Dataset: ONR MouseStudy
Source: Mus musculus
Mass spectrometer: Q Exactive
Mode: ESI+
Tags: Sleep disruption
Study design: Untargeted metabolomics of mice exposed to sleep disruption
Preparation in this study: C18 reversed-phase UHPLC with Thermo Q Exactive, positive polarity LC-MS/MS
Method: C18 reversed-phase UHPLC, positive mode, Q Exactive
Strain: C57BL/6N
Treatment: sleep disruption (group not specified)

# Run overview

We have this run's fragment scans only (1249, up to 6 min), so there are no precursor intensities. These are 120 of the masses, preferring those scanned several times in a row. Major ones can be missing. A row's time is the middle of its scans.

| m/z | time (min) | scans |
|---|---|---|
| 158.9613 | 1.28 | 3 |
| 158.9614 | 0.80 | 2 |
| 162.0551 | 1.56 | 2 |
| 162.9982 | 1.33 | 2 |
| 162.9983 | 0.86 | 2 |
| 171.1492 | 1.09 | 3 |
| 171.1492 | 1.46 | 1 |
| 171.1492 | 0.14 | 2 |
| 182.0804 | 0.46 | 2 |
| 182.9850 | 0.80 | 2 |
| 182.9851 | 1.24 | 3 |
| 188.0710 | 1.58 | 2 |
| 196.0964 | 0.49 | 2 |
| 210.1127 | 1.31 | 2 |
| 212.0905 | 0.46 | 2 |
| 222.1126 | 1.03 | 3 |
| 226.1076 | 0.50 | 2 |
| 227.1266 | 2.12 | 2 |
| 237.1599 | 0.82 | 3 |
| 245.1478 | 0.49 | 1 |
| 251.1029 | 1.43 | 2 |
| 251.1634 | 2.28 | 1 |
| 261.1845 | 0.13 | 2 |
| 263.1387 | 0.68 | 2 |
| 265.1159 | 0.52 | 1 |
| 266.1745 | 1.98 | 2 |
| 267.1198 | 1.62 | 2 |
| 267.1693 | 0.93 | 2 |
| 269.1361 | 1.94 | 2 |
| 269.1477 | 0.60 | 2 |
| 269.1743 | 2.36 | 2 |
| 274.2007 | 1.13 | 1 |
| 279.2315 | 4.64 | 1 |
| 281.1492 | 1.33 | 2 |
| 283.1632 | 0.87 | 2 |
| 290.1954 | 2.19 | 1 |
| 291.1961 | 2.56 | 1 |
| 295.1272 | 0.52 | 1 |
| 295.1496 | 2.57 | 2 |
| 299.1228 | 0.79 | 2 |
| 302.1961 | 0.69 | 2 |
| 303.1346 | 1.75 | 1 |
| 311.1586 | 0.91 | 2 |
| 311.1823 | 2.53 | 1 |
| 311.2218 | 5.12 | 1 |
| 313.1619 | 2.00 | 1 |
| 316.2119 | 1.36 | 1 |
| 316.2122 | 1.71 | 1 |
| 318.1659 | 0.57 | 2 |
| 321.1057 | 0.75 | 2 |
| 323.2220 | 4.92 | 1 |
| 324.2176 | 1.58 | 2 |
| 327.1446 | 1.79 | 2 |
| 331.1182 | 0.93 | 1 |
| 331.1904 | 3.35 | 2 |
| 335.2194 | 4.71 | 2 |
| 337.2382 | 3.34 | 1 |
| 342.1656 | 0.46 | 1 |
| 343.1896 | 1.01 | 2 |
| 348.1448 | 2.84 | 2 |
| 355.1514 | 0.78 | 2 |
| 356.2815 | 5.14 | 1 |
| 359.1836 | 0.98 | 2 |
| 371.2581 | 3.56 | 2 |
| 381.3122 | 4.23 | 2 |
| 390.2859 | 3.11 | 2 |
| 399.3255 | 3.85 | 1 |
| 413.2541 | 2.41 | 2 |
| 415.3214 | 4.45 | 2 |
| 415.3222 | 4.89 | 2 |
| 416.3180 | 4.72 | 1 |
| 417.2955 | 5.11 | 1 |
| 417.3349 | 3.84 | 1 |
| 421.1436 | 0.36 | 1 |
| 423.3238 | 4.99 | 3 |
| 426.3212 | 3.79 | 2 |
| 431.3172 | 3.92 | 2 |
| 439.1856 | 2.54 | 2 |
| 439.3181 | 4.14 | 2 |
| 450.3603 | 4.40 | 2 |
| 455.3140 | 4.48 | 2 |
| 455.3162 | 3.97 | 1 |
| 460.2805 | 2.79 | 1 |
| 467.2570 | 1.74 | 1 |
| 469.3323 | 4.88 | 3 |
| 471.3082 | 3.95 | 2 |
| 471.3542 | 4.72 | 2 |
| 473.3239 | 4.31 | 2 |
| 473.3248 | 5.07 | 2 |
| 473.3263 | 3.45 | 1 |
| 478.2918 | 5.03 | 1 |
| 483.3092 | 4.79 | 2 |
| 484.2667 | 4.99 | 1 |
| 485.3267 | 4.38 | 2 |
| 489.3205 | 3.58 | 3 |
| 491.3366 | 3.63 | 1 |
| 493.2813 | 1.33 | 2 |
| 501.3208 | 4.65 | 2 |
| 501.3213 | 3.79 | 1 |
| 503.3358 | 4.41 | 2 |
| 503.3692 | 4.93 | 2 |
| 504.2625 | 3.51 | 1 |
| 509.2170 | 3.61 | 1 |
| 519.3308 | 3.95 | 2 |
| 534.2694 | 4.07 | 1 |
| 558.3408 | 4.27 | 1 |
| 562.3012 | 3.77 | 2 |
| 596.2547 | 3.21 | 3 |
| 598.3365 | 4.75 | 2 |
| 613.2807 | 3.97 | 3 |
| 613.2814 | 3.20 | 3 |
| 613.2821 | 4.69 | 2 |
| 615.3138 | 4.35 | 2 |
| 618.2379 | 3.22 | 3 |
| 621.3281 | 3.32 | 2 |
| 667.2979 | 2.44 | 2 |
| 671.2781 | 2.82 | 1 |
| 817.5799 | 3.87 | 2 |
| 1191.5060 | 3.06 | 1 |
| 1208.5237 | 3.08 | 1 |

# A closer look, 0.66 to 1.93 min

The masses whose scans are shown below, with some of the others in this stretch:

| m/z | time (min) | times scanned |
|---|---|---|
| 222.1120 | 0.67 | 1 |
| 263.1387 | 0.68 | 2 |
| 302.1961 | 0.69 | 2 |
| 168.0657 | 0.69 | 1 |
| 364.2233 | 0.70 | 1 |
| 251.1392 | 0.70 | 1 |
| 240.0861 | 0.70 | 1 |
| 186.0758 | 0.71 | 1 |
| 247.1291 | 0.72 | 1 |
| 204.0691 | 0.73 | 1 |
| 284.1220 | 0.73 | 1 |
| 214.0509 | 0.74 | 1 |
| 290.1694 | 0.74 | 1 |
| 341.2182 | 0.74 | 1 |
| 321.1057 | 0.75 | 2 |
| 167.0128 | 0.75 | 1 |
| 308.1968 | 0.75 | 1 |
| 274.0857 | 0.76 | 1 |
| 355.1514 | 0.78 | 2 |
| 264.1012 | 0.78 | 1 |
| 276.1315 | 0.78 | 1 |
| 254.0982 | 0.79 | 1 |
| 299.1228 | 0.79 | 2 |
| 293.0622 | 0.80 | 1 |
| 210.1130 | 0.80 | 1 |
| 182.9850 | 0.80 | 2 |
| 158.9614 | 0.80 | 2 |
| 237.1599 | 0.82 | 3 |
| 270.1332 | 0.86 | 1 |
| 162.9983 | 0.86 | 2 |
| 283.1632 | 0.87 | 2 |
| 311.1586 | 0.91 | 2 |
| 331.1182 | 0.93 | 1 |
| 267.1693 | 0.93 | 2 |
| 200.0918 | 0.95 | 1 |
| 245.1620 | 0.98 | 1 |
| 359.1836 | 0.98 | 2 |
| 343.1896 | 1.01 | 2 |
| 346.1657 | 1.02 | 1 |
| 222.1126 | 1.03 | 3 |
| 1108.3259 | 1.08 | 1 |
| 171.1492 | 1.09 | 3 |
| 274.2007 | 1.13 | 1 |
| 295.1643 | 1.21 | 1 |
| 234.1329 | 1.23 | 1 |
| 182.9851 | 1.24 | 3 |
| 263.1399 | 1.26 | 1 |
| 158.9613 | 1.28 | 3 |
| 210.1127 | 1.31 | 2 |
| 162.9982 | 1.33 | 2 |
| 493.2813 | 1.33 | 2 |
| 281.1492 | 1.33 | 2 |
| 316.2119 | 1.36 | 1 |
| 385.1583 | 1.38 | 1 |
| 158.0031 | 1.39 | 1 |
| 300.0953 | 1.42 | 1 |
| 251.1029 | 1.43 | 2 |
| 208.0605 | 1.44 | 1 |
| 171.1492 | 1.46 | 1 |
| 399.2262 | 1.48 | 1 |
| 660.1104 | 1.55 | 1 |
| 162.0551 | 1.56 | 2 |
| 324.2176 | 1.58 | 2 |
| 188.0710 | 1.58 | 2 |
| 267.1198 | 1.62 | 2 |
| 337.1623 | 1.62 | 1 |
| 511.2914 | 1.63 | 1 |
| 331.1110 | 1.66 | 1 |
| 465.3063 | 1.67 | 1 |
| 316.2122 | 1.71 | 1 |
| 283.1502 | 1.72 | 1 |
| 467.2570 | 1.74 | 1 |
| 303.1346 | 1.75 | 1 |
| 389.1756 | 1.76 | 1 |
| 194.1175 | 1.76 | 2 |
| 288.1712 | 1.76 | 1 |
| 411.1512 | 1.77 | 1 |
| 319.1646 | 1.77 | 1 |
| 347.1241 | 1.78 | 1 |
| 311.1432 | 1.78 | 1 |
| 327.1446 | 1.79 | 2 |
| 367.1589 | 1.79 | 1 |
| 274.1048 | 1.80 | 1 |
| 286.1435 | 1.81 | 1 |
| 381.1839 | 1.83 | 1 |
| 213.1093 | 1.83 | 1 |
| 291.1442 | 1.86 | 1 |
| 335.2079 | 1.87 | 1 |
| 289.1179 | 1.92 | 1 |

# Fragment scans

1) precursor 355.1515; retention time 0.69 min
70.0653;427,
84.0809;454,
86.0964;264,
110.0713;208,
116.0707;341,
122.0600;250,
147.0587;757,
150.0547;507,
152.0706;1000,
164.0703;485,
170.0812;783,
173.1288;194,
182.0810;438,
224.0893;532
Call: C16H23N2O7+; most likely C16H22N2O7 as [M+H]+. No structure assigned. Confidence 0.78.
Assigned peaks: m/z 182.0810 C9H12NO3+; m/z 173.1288 C8H17N2O2+; m/z 170.0812 C8H12NO3+; m/z 164.0703 C9H10NO2+; m/z 152.0706 C8H10NO2+; m/z 150.0547 C8H8NO2+; m/z 122.0600 C7H8NO+; m/z 116.0707 C5H10NO2+; m/z 86.0964 C5H12N+; m/z 84.0809 C5H10N+; m/z 70.0653 C4H8N+

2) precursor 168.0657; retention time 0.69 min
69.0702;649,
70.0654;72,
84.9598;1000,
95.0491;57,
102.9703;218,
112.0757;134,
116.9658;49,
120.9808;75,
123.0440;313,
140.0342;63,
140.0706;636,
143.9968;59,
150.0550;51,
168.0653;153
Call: Best ion formula, uncertain: C8H10NO3+. Confidence 0.50.
Assigned peaks: m/z 168.0653 C8H10NO3+ precursor; m/z 150.0550 C8H8NO2+; m/z 140.0706 C7H10NO2+; m/z 140.0342 C6H6NO3+; m/z 123.0440 C7H7O2+; m/z 112.0757 C6H10NO+; m/z 95.0491 C6H7O+; m/z 70.0654 C4H8N+; m/z 69.0702 C5H9+

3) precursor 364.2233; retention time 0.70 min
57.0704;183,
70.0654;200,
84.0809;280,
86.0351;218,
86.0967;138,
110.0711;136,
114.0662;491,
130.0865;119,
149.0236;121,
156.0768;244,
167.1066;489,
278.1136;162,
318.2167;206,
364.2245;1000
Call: Best ion formula, uncertain: C19H30N3O4+. This scan alone may not settle the call. Confidence 0.58.
Assigned peaks: m/z 364.2245 C19H30N3O4+ precursor; m/z 318.2167 C18H28N3O2+; m/z 278.1136 C13H16N3O4+; m/z 167.1066 C10H15O2+; m/z 156.0768 C6H10N3O2+; m/z 149.0236 C8H5O3+; m/z 130.0865 C6H12NO2+; m/z 114.0662 C4H8N3O+; m/z 110.0711 C5H8N3+; m/z 86.0967 C5H12N+; m/z 84.0809 C5H10N+; m/z 70.0654 C4H8N+; m/z 57.0704 C4H9+

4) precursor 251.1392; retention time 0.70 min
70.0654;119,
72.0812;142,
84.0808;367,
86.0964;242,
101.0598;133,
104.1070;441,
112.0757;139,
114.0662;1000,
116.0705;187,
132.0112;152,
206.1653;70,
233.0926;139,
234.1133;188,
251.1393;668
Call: Best ion formula, uncertain: C13H19N2O3+. Confidence 0.70.
Assigned peaks: m/z 251.1393 C13H19N2O3+ precursor; m/z 234.1133 C13H16NO3+; m/z 112.0757 C6H10NO+; m/z 104.1070 C5H14NO+; m/z 101.0598 C5H9O2+; m/z 86.0964 C5H12N+; m/z 84.0808 C5H10N+; m/z 72.0812 C4H10N+; m/z 70.0654 C4H8N+

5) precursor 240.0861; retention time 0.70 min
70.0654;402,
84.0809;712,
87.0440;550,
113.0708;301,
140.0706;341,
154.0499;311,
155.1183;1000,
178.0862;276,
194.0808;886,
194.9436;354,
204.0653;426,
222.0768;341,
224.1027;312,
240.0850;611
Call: Best ion formula, uncertain: C11H14NO5+. Confidence 0.54.
Assigned peaks: m/z 240.0850 C11H14NO5+ precursor; m/z 222.0768 C11H12NO4+; m/z 204.0653 C11H10NO3+; m/z 194.0808 C10H12NO3+; m/z 178.0862 C10H12NO2+; m/z 154.0499 C7H8NO3+; m/z 140.0706 C7H10NO2+; m/z 87.0440 C4H7O2+; m/z 84.0809 C5H10N+; m/z 70.0654 C4H8N+

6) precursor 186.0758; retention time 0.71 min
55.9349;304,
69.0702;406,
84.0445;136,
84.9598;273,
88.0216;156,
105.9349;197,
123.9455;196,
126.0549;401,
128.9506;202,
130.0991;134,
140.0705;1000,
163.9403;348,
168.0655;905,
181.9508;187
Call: C8H12NO4+; most likely C8H11NO4 as [M+H]+. No structure assigned. Confidence 0.86.
Assigned peaks: m/z 168.0655 C8H10NO3+; m/z 140.0705 C7H10NO2+; m/z 126.0549 C6H8NO2+; m/z 84.0445 C4H6NO+; m/z 69.0702 C5H9+

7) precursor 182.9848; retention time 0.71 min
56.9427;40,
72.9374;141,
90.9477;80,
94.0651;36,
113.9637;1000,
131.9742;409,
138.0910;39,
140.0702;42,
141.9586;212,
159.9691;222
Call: Reads as inorganic or metal-containing ion. Confidence 0.80.

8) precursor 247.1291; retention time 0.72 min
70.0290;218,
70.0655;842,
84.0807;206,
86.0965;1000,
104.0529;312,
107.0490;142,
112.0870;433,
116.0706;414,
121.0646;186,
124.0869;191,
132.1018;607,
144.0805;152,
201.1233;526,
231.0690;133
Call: Likely aspartylleucine, CC(C)CC(NC(=O)C(N)CC(=O)O)C(=O)O or a close isomer (C10H18N2O5, [M+H]+). Confidence 0.71. Likely class: Carboxylic acids and derivatives. This scan alone may not settle the call.
Ranked candidates for C10H18N2O5 [M+H]+: 0.22 aspartylleucine, CC(C)CC(NC(=O)C(N)CC(=O)O)C(=O)O; 0.11 Asp-Ile, CCC(C)C(NC(=O)C(N)CC(=O)O)C(=O)O; 0.67 something else
Assigned peaks: m/z 201.1233 C9H17N2O3+; m/z 132.1018 C6H14NO2+; m/z 121.0646 C8H9O+; m/z 116.0706 C5H10NO2+; m/z 107.0490 C7H7O+; m/z 86.0965 C5H12N+; m/z 84.0807 C5H10N+; m/z 70.0655 C4H8N+; m/z 70.0290 C3H4NO+

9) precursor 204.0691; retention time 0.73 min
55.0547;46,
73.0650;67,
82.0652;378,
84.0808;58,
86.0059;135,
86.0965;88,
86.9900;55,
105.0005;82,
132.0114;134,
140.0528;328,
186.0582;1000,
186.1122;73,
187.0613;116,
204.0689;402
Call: C8H14NO3S+; most likely C8H13NO3S as [M+H]+. No structure assigned. Confidence 0.82.
Assigned peaks: m/z 204.0689 C8H14NO3S+ precursor; m/z 186.0582 C8H12NO2S+; m/z 140.0528 C7H10NS+; m/z 132.0114 C4H6NO2S+; m/z 105.0005 C3H5O2S+; m/z 86.9900 C3H3OS+; m/z 86.0965 C5H12N+; m/z 86.0059 C3H4NS+; m/z 84.0808 C5H10N+; m/z 82.0652 C5H8N+; m/z 73.0650 C4H9O+; m/z 55.0547 C4H7+

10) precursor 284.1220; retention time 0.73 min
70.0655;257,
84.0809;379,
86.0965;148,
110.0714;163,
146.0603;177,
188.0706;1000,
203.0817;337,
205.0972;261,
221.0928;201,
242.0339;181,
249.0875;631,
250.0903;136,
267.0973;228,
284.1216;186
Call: Probably not a sample metabolite as such: calcium adduct ion, CaC9H26NO4S+. Confidence 0.51.

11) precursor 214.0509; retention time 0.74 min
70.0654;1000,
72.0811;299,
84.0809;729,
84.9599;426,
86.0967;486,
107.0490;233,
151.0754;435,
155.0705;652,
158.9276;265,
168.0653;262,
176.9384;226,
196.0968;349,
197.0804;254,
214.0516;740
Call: [M+Na]+ of C7H13NO3S; best candidate, uncertain: 3-(2-acetamidoethylsulfanyl)propanoic acid, CC(=O)NCCSCCC(=O)O. Another ion of the same compound would help confirm this. Confidence 0.60.
Assigned peaks: m/z 214.0516 C7H13NNaO3S+ precursor; m/z 107.0490 C7H7O+; m/z 86.0967 C5H12N+; m/z 84.0809 C5H10N+; m/z 72.0811 C4H10N+; m/z 70.0654 C4H8N+

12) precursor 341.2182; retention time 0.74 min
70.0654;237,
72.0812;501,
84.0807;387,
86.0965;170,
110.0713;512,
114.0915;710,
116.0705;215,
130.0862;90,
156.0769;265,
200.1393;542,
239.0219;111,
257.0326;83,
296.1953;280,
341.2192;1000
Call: C16H29N4O4+; most likely C16H28N4O4 as [M+H]+. No structure assigned. Confidence 0.81.
Assigned peaks: m/z 341.2192 C16H29N4O4+ precursor; m/z 296.1953 C15H26N3O3+; m/z 200.1393 C9H18N3O2+; m/z 156.0769 C6H10N3O2+; m/z 130.0862 C6H12NO2+; m/z 116.0705 C5H10NO2+; m/z 114.0915 C6H12NO+; m/z 110.0713 C5H8N3+; m/z 86.0965 C5H12N+; m/z 84.0807 C5H10N+; m/z 72.0812 C4H10N+; m/z 70.0654 C4H8N+

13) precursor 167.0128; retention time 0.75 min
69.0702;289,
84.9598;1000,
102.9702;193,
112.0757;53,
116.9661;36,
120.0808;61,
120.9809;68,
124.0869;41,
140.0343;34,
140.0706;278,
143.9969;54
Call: Probably not a sample metabolite as such: calcium adduct ion, CaC5H7N2O2+. Confidence 0.86.

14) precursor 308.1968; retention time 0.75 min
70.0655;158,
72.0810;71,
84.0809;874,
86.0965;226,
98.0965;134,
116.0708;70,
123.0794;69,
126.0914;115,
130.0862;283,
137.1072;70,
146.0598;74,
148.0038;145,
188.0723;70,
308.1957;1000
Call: Best ion formula, uncertain: C16H26N3O3+. This scan alone may not settle the call. Confidence 0.77.
Assigned peaks: m/z 308.1957 C16H26N3O3+ precursor; m/z 146.0598 C9H8NO+; m/z 137.1072 C8H13N2+; m/z 130.0862 C6H12NO2+; m/z 126.0914 C7H12NO+; m/z 116.0708 C5H10NO2+; m/z 98.0965 C6H12N+; m/z 86.0965 C5H12N+; m/z 84.0809 C5H10N+; m/z 72.0810 C4H10N+; m/z 70.0655 C4H8N+

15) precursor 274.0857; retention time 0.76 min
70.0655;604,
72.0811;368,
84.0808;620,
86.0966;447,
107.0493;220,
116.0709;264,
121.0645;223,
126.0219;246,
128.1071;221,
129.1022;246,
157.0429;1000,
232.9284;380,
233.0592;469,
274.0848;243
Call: Best ion formula, uncertain: C18H12NO2+. This scan alone may not settle the call.

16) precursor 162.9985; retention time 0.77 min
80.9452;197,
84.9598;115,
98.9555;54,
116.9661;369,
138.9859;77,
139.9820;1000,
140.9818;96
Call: Reads as inorganic or metal-containing ion. Confidence 0.80.

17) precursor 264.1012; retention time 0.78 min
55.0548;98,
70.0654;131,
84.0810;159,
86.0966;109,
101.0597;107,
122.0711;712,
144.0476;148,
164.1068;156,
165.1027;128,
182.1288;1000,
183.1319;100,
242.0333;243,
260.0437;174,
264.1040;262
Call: Low-mass fragments fit 86.0966 C5H12N+, 84.0810 C5H10N+, 70.0654 C4H8N+, 55.0548 C4H7+. Ranked ion formulas (unconfirmed): C9H18N3O4S+ 0.16.

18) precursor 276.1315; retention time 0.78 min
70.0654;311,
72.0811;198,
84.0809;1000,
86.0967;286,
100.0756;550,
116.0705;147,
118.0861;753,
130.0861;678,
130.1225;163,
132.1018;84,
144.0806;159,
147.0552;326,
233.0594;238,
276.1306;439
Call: C12H19N3NaO3+; most likely C12H19N3O3 as [M+Na]+. No structure assigned. Another ion of the same compound would help confirm this. Confidence 0.87.
Assigned peaks: m/z 276.1306 C12H19N3NaO3+ precursor; m/z 147.0552 C8H7N2O+; m/z 144.0806 C10H10N+; m/z 132.1018 C6H14NO2+; m/z 130.1225 C7H16NO+; m/z 130.0861 C6H12NO2+; m/z 118.0861 C5H12NO2+; m/z 116.0705 C5H10NO2+; m/z 100.0756 C5H10NO+; m/z 86.0967 C5H12N+; m/z 84.0809 C5H10N+; m/z 72.0811 C4H10N+; m/z 70.0654 C4H8N+

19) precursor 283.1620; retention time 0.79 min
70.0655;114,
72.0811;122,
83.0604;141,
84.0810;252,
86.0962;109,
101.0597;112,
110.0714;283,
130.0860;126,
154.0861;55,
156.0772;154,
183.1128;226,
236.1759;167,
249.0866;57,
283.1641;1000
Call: Low-mass fragments fit 86.0962 C5H12N+, 84.0810 C5H10N+, 83.0604 C4H7N2+, 72.0811 C4H10N+, 70.0655 C4H8N+.

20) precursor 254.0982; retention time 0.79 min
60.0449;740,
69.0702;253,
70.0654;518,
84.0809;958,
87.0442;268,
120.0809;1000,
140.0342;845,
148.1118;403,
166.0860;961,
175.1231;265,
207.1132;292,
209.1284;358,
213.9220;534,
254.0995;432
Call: Low-mass fragments fit 87.0442 C4H7O2+, 84.0809 C5H10N+, 70.0654 C4H8N+, 69.0702 C5H9+, 60.0449 C2H6NO+.

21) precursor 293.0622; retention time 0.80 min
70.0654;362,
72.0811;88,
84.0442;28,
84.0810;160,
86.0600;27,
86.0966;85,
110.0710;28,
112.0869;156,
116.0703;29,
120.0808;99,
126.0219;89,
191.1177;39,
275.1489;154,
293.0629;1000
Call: Low-mass fragments fit 116.0703 C5H10NO2+, 86.0966 C5H12N+, 86.0600 C4H8NO+, 84.0810 C5H10N+, 84.0442 C4H6NO+, 72.0811 C4H10N+, 70.0654 C4H8N+.

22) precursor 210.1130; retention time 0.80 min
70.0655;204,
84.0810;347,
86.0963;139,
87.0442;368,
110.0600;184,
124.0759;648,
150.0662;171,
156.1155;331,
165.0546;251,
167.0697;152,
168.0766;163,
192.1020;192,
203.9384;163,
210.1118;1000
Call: C11H16NO3+; most likely C11H15NO3 as [M+H]+. No structure assigned. Confidence 0.82.
Assigned peaks: m/z 210.1118 C11H16NO3+ precursor; m/z 192.1020 C11H14NO2+; m/z 167.0697 C9H11O3+; m/z 165.0546 C9H9O3+; m/z 124.0759 C7H10NO+; m/z 110.0600 C6H8NO+; m/z 87.0442 C4H7O2+; m/z 86.0963 C5H12N+; m/z 84.0810 C5H10N+; m/z 70.0655 C4H8N+

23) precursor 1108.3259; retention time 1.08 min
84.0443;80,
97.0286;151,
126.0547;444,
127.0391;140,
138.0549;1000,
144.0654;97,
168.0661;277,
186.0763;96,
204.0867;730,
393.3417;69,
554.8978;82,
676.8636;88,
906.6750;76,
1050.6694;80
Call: Low-mass fragments fit 168.0661 C8H10NO3+, 144.0654 C6H10NO3+, 84.0443 C4H6NO+.

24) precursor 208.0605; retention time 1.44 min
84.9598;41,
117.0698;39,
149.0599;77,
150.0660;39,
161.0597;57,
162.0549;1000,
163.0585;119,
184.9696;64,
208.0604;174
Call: C10H10NO4+; most likely C10H9NO4 as [M+H]+. No structure assigned. Confidence 0.90.
Assigned peaks: m/z 208.0604 C10H10NO4+ precursor; m/z 162.0549 C9H8NO2+; m/z 149.0599 C9H9O2+

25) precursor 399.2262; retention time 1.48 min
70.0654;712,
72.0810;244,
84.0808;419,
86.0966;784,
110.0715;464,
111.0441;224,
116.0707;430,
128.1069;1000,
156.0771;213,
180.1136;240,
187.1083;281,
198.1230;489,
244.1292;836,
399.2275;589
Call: Low-mass fragments fit 116.0707 C5H10NO2+, 86.0966 C5H12N+, 84.0808 C5H10N+, 72.0810 C4H10N+, 70.0654 C4H8N+.

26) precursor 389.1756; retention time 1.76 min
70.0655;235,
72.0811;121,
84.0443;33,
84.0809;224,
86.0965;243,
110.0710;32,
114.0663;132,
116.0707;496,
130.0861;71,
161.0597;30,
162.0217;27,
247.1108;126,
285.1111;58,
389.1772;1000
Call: Low-mass fragments fit 116.0707 C5H10NO2+, 86.0965 C5H12N+, 84.0809 C5H10N+, 84.0443 C4H6NO+, 72.0811 C4H10N+, 70.0655 C4H8N+.

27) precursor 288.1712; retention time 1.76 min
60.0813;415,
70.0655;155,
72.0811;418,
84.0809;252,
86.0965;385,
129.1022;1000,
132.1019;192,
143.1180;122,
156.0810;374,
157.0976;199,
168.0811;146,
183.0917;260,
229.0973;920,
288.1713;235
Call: Precursor loses C3H9N to 229.0973. Low-mass fragments fit 156.0810 C11H10N+, 86.0965 C5H12N+, 84.0809 C5H10N+, 72.0811 C4H10N+, 70.0655 C4H8N+, 60.0813 C3H10N+. Ranked ion formulas (unconfirmed): C16H22N3O2+ 0.13.

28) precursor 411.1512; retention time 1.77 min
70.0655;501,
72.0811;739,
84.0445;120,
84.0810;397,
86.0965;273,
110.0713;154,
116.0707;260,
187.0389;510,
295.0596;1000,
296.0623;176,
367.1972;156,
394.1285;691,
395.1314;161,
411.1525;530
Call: Low-mass fragments fit 116.0707 C5H10NO2+, 86.0965 C5H12N+, 84.0810 C5H10N+, 84.0445 C4H6NO+, 72.0811 C4H10N+, 70.0655 C4H8N+. Ranked ion formulas (unconfirmed): C20H24N2NaO6+ 0.40.

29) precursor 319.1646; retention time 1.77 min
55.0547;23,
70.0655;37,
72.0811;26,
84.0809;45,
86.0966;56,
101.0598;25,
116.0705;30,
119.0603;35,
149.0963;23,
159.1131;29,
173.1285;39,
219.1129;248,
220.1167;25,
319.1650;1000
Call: C17H23N2O4+; most likely C17H22N2O4 as [M+H]+. No structure assigned. This scan alone may not settle the call. Confidence 0.71.
Assigned peaks: m/z 319.1650 C17H23N2O4+ precursor; m/z 219.1129 C12H15N2O2+; m/z 173.1285 C8H17N2O2+; m/z 159.1131 C7H15N2O2+; m/z 149.0963 C10H13O+; m/z 119.0603 C7H7N2+; m/z 116.0705 C5H10NO2+; m/z 101.0598 C5H9O2+; m/z 86.0966 C5H12N+; m/z 84.0809 C5H10N+; m/z 72.0811 C4H10N+; m/z 70.0655 C4H8N+; m/z 55.0547 C4H7+

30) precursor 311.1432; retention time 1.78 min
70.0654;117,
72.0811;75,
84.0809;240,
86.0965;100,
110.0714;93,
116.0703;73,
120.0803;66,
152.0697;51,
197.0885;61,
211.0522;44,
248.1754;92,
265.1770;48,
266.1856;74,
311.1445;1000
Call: Low-mass fragments fit 120.0803 C8H10N+, 116.0703 C5H10NO2+, 86.0965 C5H12N+, 84.0809 C5H10N+, 72.0811 C4H10N+, 70.0654 C4H8N+. Ranked ion formulas (unconfirmed): C11H23N2O8+ 0.28.

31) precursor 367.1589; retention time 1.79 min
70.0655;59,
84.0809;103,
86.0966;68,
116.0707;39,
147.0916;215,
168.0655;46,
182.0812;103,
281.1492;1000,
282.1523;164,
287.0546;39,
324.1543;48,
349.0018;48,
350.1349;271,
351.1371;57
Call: Best ion formula, uncertain: C16H23N4O6+. This scan alone may not settle the call. Confidence 0.73.
Assigned peaks: m/z 350.1349 C16H20N3O6+; m/z 324.1543 C15H22N3O5+; m/z 281.1492 C14H21N2O4+; m/z 182.0812 C9H12NO3+; m/z 168.0655 C8H10NO3+; m/z 147.0916 C9H11N2+; m/z 86.0966 C5H12N+; m/z 84.0809 C5H10N+; m/z 70.0655 C4H8N+

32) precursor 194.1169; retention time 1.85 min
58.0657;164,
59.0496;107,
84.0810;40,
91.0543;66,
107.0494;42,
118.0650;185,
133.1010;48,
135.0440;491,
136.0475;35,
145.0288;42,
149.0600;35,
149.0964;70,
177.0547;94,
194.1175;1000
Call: C11H16NO2+; most likely C11H15NO2 as [M+H]+. No structure assigned. Confidence 0.82.
Assigned peaks: m/z 194.1175 C11H16NO2+ precursor; m/z 149.0964 C10H13O+; m/z 149.0600 C9H9O2+; m/z 135.0440 C8H7O2+; m/z 133.1010 C10H13+; m/z 118.0650 C8H8N+; m/z 107.0494 C7H7O+; m/z 91.0543 C7H7+; m/z 84.0810 C5H10N+; m/z 59.0496 C3H7O+; m/z 58.0657 C3H8N+

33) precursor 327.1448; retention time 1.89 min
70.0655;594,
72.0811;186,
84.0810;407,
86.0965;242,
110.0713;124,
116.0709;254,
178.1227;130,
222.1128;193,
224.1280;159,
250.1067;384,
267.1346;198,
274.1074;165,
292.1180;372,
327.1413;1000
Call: Ranked ion formulas (unconfirmed): C17H19N4O3+ 0.50. The first would be C17H18N4O3 as [M+H]+. Under C17H19N4O3+: fragments: 222.1128 C12H16NO3+, 178.1227 C11H16NO+, 116.0709 C5H10NO2+, 110.0713 C5H8N3+, 86.0965 C5H12N+, 84.0810 C5H10N+, 72.0811 C4H10N+, 70.0655 C4H8N+.

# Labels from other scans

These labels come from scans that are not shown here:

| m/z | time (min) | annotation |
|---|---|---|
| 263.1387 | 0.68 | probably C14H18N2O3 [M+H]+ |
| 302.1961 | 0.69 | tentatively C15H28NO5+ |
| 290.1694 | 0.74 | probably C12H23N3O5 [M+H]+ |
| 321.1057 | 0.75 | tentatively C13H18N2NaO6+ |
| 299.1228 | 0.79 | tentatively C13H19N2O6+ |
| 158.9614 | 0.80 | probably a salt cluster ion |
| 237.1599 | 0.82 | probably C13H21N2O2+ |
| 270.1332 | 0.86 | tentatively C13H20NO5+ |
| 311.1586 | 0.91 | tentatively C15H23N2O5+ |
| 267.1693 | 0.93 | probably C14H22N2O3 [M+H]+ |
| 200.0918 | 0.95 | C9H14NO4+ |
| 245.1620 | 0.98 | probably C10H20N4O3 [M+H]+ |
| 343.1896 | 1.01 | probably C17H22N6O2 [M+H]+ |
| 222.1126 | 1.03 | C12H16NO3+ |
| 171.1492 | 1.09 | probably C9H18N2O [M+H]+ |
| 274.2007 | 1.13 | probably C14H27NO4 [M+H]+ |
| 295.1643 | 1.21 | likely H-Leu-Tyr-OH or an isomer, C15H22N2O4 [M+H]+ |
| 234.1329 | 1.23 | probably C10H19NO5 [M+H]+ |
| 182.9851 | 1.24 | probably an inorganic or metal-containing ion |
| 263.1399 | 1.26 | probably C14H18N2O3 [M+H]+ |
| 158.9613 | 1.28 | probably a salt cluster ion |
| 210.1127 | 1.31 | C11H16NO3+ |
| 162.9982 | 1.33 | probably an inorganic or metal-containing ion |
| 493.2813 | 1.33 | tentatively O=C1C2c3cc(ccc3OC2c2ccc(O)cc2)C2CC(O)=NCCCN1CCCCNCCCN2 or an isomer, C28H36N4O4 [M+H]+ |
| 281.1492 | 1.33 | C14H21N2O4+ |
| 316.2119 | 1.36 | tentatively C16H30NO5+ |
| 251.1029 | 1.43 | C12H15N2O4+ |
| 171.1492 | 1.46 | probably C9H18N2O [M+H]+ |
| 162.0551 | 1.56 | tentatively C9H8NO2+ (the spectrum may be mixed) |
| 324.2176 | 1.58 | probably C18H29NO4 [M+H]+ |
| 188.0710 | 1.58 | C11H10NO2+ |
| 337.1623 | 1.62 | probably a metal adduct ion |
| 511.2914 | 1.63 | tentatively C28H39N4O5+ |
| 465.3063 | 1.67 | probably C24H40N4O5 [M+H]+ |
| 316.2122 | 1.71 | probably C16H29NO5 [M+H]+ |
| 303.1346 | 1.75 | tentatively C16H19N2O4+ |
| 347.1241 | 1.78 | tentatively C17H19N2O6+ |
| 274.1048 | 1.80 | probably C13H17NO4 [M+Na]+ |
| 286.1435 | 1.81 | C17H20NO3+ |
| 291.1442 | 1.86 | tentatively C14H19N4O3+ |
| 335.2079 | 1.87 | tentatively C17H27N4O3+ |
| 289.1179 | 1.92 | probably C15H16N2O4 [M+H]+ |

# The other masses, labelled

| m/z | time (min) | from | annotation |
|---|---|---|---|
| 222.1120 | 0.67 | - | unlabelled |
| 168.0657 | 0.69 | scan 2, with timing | probably [M+H-H2O]+ of the molecule that gives 186.0758 (C8H11NO4) |
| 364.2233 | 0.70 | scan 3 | tentatively C19H30N3O4+ |
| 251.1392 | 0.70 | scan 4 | tentatively C13H19N2O3+ |
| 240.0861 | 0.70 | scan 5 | tentatively C11H14NO5+ |
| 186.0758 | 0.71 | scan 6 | probably C8H11NO4 [M+H]+ |
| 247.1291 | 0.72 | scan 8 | likely aspartylleucine or an isomer, C10H18N2O5 [M+H]+ |
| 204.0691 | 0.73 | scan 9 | probably C8H13NO3S [M+H]+ |
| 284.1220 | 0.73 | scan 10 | probably a calcium adduct ion |
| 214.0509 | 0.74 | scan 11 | tentatively 3-(2-acetamidoethylsulfanyl)propanoic acid, C7H13NO3S [M+Na]+ |
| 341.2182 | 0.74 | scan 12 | probably C16H28N4O4 [M+H]+ |
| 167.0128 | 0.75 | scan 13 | probably a calcium adduct ion |
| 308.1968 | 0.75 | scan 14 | tentatively C16H26N3O3+ |
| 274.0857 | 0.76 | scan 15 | tentatively C18H12NO2+ |
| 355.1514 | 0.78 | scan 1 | probably C16H22N2O7 [M+H]+ |
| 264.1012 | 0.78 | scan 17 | unlabelled |
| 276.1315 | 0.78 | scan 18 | probably C12H19N3O3 [M+Na]+ |
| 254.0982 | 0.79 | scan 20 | unlabelled |
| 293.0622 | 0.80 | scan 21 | unlabelled |
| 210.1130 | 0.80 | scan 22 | probably C11H15NO3 [M+H]+ |
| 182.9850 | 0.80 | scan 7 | probably an inorganic or metal-containing ion |
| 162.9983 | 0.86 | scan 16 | probably an inorganic or metal-containing ion |
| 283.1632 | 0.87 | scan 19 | unlabelled |
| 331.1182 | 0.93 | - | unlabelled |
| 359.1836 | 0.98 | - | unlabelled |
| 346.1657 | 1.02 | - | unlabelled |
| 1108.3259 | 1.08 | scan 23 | unlabelled |
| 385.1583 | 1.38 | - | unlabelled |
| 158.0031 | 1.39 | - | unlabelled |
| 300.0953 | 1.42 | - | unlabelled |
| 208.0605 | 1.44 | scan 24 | probably C10H9NO4 [M+H]+ |
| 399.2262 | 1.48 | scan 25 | unlabelled |
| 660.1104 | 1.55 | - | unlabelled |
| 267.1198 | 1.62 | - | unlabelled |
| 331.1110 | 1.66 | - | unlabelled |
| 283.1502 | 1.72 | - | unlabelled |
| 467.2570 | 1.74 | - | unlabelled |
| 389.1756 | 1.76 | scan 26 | unlabelled |
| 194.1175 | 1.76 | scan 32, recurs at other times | probably C11H15NO2 [M+H]+ (perhaps background, or a peak's tail) |
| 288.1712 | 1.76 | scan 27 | unlabelled |
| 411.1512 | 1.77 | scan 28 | unlabelled |
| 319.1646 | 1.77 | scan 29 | probably C17H22N2O4 [M+H]+ |
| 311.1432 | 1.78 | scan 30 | unlabelled |
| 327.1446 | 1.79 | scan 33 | unlabelled |
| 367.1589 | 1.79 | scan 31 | tentatively C16H23N4O6+ |
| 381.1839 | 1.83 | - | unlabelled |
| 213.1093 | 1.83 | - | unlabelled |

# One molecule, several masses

- At 0.71 min, 2 masses probably come from one molecule, C8H11NO4: 186.0758 [M+H]+ and 168.0657 [M+H-H2O]+.